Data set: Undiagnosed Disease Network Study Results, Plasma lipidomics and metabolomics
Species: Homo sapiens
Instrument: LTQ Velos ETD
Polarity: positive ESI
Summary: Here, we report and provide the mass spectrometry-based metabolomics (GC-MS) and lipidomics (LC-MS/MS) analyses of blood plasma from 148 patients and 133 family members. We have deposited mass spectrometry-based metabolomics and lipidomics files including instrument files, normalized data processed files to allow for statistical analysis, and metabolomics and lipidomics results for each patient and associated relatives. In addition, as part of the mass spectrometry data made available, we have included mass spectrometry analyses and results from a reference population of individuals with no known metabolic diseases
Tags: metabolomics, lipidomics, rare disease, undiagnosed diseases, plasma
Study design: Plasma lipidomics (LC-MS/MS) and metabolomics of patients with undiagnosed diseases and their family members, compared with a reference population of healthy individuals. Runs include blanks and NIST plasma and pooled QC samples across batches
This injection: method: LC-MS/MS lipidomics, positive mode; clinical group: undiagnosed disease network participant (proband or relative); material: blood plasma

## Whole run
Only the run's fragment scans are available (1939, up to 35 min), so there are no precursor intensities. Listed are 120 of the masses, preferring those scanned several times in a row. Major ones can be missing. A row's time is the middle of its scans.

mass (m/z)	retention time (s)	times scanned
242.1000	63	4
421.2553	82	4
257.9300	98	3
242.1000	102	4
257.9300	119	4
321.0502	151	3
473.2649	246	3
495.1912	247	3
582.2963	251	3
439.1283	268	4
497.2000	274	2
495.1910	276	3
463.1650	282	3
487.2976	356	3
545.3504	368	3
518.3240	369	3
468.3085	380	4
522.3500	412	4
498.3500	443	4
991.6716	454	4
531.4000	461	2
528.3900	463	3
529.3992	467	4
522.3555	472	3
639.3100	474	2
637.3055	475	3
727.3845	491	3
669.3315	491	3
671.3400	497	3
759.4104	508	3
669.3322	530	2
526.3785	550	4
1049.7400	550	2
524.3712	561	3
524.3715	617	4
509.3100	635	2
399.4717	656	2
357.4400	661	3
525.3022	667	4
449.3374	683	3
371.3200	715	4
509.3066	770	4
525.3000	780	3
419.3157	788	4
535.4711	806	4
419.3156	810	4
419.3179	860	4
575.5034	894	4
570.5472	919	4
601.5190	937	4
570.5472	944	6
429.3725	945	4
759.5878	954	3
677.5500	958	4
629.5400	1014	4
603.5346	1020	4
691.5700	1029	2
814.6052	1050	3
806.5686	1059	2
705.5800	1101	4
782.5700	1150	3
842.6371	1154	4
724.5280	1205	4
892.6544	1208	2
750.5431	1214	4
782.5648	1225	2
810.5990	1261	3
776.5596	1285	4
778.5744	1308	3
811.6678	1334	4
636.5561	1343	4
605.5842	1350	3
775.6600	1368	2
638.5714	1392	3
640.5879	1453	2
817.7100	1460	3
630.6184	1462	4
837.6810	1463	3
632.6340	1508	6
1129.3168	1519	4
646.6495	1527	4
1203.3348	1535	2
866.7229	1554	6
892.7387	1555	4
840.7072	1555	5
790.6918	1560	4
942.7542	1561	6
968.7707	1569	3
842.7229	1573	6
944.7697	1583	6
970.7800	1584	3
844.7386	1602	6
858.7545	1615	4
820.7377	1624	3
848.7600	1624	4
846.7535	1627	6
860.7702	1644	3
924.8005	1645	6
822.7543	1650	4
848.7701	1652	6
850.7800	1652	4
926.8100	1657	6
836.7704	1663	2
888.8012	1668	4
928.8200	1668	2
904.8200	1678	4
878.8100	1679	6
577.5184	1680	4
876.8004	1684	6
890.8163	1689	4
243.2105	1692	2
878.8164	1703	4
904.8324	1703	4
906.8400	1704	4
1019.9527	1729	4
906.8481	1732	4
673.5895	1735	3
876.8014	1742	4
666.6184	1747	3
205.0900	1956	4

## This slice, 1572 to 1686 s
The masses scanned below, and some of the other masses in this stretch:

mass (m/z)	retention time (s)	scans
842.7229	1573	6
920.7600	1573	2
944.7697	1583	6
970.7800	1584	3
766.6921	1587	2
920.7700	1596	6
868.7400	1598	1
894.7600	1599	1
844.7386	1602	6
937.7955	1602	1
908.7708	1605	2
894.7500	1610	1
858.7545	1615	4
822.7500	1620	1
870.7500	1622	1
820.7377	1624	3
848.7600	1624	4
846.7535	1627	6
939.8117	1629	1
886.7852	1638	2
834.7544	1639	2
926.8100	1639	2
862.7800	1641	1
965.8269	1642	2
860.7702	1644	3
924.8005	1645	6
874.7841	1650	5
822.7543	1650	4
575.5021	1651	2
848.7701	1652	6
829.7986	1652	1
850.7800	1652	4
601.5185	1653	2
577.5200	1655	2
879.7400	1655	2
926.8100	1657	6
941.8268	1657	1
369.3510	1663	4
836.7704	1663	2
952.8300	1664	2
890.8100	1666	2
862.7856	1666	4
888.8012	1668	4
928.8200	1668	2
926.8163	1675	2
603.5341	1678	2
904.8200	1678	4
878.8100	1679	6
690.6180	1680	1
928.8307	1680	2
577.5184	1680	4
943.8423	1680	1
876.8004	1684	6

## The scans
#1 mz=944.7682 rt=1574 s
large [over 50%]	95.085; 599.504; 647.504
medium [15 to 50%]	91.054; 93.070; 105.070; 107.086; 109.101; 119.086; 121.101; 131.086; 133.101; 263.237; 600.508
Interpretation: Lipid: TG 58:10 (C61H98O6, [M+NH4]+). Sum composition; the individual chains are not resolved.
Assigned peaks:
647.504: C43H67O4+
599.504: C39H67O4+
263.237: C18H31O+
133.101: C10H13+
131.086: C10H11+
121.101: C9H13+
119.086: C9H11+
109.101: C8H13+
107.086: C8H11+
105.070: C8H9+
95.085: C7H11+
93.070: C7H9+
91.054: C7H7+

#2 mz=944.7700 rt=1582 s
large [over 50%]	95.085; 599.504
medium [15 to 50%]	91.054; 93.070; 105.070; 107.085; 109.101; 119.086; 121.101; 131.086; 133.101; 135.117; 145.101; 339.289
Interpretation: Lipid: TG 58:10 (C61H98O6, [M+NH4]+). Only the total of carbons and double bonds is known.
Assigned peaks:
599.504: C39H67O4+
339.289: C21H39O3+
145.101: C11H13+
135.117: C10H15+
133.101: C10H13+
131.086: C10H11+
121.101: C9H13+
119.086: C9H11+
109.101: C8H13+
107.085: C8H11+
105.070: C8H9+
95.085: C7H11+
93.070: C7H9+
91.054: C7H7+

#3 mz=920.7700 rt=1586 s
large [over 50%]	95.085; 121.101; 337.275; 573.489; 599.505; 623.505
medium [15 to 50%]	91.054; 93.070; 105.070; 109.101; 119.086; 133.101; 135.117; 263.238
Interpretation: Level 3: TG 56:8 | C59H98O6 | [M+NH4]+. Only the total of carbons and double bonds is known.
Assigned peaks:
623.505: C41H67O4+
599.505: C39H67O4+
573.489: C37H65O4+
337.275: C21H37O3+
263.238: C18H31O+
135.117: C10H15+
133.101: C10H13+
121.101: C9H13+
119.086: C9H11+
109.101: C8H13+
105.070: C8H9+
95.085: C7H11+
93.070: C7H9+
91.054: C7H7+

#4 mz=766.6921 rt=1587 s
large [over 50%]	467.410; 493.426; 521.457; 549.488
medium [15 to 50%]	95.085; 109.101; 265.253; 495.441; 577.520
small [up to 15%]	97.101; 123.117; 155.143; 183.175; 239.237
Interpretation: triacylglycerol; TG 44:1; C47H88O6; [M+NH4]+. Sum composition; the individual chains are not resolved.
Assigned peaks:
577.520: C37H69O4+ (C10H23NO2 lost)
549.488: C35H65O4+
521.457: C33H61O4+
495.441: C31H59O4+
493.426: C31H57O4+
467.410: C29H55O4+
265.253: C18H33O+
239.237: C16H31O+
183.175: C12H23O+
155.143: C10H19O+
123.117: C9H15+
109.101: C8H13+
97.101: C7H13+
95.085: C7H11+

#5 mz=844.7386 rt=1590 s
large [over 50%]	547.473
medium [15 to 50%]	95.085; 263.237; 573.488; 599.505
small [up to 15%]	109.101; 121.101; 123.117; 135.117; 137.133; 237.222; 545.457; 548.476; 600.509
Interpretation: triacylglycerol; TG 50:4; C53H94O6; [M+NH4]+.
Assigned peaks:
599.505: C39H67O4+
573.488: C37H65O4+
547.473: C35H63O4+
545.457: C35H61O4+
263.237: C18H31O+
237.222: C16H29O+
137.133: C10H17+
135.117: C10H15+
123.117: C9H15+
121.101: C9H13+
109.101: C8H13+
95.085: C7H11+

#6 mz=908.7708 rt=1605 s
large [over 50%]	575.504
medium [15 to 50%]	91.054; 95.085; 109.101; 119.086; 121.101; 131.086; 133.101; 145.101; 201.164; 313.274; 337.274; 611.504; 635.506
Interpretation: triacylglycerol; TG 55:7; C58H98O6; [M+NH4]+. Only the total of carbons and double bonds is known.
Assigned peaks:
635.506: C42H67O4+
611.504: C40H67O4+
575.504: C37H67O4+
337.274: C21H37O3+
313.274: C19H37O3+
201.164: C15H21+
145.101: C11H13+
133.101: C10H13+
131.086: C10H11+
121.101: C9H13+
119.086: C9H11+
109.101: C8H13+
95.085: C7H11+
91.054: C7H7+

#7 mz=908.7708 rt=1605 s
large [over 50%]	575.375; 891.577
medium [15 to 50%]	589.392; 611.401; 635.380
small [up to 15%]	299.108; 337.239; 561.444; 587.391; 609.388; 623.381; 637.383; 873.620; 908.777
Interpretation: Tentative composition C58H102NO6+. Some main peaks are unassigned, so the spectrum may be mixed.

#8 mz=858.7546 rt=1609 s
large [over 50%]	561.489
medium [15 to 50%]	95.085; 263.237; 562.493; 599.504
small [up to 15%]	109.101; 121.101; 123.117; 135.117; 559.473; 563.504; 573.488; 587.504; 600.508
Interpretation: triacylglycerol; TG 51:4; C54H96O6; [M+NH4]+. Only the total of carbons and double bonds is known.
Assigned peaks:
599.504: C39H67O4+
587.504: C38H67O4+
573.488: C37H65O4+
563.504: C36H67O4+
561.489: C36H65O4+
559.473: C36H63O4+
263.237: C18H31O+
135.117: C10H15+
123.117: C9H15+
121.101: C9H13+
109.101: C8H13+
95.085: C7H11+

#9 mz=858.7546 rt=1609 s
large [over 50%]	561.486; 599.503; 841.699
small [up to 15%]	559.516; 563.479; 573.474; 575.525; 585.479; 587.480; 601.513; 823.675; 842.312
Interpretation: triacylglycerol; TG 51:4; C54H96O6; [M+NH4]+.
Assigned peaks:
599.503: C39H67O4+
573.474: C36H63NO4+•

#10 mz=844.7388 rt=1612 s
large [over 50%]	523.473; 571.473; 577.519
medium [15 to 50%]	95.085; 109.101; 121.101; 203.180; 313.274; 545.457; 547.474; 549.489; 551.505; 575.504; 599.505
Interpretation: Lipid: TG 50:4 (C53H94O6, [M+NH4]+). Sum composition; the individual chains are not resolved.
Assigned peaks:
599.505: C39H67O4+
577.519: C37H69O4+
575.504: C37H67O4+
571.473: C37H63O4+
551.505: C35H67O4+
549.489: C35H65O4+
547.474: C35H63O4+
545.457: C35H61O4+
523.473: C33H63O4+
313.274: C19H37O3+
203.180: C15H23+
121.101: C9H13+
109.101: C8H13+
95.085: C7H11+

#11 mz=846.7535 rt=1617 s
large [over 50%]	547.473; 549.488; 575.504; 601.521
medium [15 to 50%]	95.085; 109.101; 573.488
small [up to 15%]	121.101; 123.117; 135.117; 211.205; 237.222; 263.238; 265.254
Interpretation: triacylglycerol; TG 50:3; C53H96O6; [M+NH4]+. Sum composition; the individual chains are not resolved.
Assigned peaks:
601.521: C39H69O4+
575.504: C37H67O4+
573.488: C37H65O4+
549.488: C35H65O4+
547.473: C35H63O4+
265.254: C18H33O+
263.238: C18H31O+
237.222: C16H29O+
211.205: C14H27O+
135.117: C10H15+
123.117: C9H15+
121.101: C9H13+
109.101: C8H13+
95.085: C7H11+

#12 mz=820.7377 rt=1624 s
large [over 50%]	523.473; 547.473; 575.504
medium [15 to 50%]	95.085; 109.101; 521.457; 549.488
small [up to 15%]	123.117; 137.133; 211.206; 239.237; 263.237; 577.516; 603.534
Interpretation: Level 3: TG 48:2 | C51H94O6 | [M+NH4]+.
Assigned peaks:
603.534: C39H71O4+
575.504: C37H67O4+
549.488: C35H65O4+
547.473: C35H63O4+
523.473: C33H63O4+
521.457: C33H61O4+
263.237: C18H31O+
239.237: C16H31O+
211.206: C14H27O+
137.133: C10H17+
123.117: C9H15+
109.101: C8H13+
95.085: C7H11+

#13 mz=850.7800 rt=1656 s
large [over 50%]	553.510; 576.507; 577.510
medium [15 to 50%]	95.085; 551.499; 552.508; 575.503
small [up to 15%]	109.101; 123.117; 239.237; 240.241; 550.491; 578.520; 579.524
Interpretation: Tentative composition C53H102NO6+. What was isolated is the M+2 isotope of that ion.

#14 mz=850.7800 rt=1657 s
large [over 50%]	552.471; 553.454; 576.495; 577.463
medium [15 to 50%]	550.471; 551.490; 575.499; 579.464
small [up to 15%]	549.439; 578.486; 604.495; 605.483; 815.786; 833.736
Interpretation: Tentative composition C53H102NO6+. What was isolated is the M+2 isotope of that ion.

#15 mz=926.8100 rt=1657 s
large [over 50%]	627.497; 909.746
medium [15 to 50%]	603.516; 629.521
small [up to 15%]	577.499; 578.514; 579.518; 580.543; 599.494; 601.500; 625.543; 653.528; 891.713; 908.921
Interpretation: The ion is C59H106NO6+. What was isolated is the M+2 isotope of that ion.

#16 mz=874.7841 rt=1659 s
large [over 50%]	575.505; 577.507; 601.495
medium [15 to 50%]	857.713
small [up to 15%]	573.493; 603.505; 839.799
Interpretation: Tentative composition C55H104NO6+.
Assigned peaks:
577.507: C36H67NO4+•
575.505: C37H67O4+

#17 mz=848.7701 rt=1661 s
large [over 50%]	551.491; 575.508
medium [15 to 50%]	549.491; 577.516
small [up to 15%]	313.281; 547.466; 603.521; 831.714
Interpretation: The ion is C53H102NO6+.

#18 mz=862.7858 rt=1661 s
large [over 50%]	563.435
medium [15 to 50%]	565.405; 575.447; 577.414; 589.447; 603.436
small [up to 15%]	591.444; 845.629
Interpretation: Tentative composition C54H104NO6+. A better scan would help confirm this. Some main peaks are unassigned, so the spectrum may be mixed.

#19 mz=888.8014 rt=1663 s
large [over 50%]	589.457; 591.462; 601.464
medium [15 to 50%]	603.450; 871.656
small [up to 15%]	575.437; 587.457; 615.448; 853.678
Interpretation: Tentative composition C56H106NO6+. A better scan would help confirm this. Some main peaks are unassigned, so the spectrum may be mixed.

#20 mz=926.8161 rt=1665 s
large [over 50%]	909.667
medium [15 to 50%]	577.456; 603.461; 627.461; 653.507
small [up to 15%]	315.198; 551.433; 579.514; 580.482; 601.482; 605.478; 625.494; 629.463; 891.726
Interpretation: Tentative composition C59H108NO6+. A better scan would help confirm this. Some main peaks are unassigned, so the spectrum may be mixed.

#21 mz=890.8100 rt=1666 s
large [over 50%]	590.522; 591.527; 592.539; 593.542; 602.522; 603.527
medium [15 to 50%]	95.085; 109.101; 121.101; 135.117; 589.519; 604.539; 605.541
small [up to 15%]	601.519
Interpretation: The ion is C56H106NO6+. What was isolated is the M+2 isotope of that ion.

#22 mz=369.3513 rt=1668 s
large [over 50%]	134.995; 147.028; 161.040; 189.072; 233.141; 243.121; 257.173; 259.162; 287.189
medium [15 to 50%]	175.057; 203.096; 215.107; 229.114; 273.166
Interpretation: The ion is C27H45+. A better scan would help confirm this. Some main peaks are unassigned, so the spectrum may be mixed.

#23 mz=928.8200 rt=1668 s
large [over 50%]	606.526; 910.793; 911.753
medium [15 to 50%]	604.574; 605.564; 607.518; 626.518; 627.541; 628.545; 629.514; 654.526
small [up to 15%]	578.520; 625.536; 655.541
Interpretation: Tentative composition C59H108NO6+. What was isolated is the M+2 isotope of that ion.

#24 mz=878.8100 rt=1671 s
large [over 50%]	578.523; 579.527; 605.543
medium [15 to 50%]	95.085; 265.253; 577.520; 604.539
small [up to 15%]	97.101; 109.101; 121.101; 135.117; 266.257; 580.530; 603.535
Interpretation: Fragments with one fitting formula: 135.117 C10H15+, 121.101 C9H13+, 109.101 C8H13+, 97.101 C7H13+, 95.085 C7H11+. No formula scored well. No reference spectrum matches.

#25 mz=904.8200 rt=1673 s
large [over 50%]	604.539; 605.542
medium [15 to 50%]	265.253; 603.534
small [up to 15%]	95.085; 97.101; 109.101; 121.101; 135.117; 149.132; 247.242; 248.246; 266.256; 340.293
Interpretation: Tentative composition C57H108NO6+. What was isolated is the M+2 isotope of that ion.

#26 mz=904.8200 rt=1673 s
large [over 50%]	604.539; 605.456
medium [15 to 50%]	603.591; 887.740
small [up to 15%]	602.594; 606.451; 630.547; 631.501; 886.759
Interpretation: Tentative composition C57H108NO6+. What was isolated is the M+2 isotope of that ion.

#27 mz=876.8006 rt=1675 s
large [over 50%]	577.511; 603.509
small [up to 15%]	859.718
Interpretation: The ion is C55H106NO6+. A better scan would help confirm this.

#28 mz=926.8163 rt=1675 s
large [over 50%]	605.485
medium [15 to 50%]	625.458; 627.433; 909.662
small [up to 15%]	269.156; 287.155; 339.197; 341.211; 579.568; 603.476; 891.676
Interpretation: The ion is C59H108NO6+. A better scan would help confirm this. Some main peaks are unassigned, so the spectrum may be mixed.

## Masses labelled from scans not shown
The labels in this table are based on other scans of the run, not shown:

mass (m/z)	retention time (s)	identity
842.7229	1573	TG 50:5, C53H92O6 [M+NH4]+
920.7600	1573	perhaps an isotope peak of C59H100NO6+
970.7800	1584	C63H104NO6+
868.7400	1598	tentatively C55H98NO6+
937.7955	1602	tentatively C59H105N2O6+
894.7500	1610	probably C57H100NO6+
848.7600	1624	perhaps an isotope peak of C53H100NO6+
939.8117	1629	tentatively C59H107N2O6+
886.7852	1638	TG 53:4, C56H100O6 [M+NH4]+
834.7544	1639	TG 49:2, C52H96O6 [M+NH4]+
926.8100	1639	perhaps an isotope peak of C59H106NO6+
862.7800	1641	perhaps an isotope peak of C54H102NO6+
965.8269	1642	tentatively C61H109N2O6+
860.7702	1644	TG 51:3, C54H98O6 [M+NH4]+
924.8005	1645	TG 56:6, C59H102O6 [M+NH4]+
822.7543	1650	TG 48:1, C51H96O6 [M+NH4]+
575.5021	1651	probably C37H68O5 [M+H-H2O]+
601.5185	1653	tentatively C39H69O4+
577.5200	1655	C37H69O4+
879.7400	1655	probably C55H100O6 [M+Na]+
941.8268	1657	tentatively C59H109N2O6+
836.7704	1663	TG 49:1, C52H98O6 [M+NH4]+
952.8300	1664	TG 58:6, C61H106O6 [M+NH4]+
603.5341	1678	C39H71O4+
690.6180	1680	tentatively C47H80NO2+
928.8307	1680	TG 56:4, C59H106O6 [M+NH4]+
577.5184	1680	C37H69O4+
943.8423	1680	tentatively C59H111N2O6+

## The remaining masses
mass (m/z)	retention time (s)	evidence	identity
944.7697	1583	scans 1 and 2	TG 58:10, C61H98O6 [M+NH4]+
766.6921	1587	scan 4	TG 44:1, C47H88O6 [M+NH4]+
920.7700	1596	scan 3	TG 56:8, C59H98O6 [M+NH4]+
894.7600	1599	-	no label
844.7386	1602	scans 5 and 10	TG 50:4, C53H94O6 [M+NH4]+
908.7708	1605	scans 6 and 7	TG 55:7, C58H98O6 [M+NH4]+
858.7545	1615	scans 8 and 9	TG 51:4, C54H96O6 [M+NH4]+
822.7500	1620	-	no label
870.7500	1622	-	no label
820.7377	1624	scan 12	TG 48:2, C51H94O6 [M+NH4]+
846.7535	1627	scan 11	TG 50:3, C53H96O6 [M+NH4]+
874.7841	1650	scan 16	tentatively C55H104NO6+
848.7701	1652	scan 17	probably C53H102NO6+
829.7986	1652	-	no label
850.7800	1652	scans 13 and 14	perhaps an isotope peak of C53H102NO6+
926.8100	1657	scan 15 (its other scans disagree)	perhaps an isotope peak of C59H106NO6+
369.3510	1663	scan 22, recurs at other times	probably C27H45+ (the spectrum may be mixed) (perhaps background, or a peak's tail)
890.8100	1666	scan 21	perhaps an isotope peak of C56H106NO6+
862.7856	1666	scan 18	tentatively C54H104NO6+ (the spectrum may be mixed)
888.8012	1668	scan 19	tentatively C56H106NO6+ (the spectrum may be mixed)
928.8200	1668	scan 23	perhaps an isotope peak of C59H108NO6+
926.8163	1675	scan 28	probably C59H108NO6+ (the spectrum may be mixed)
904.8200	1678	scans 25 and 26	perhaps an isotope peak of C57H108NO6+
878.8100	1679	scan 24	no label
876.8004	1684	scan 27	probably C55H106NO6+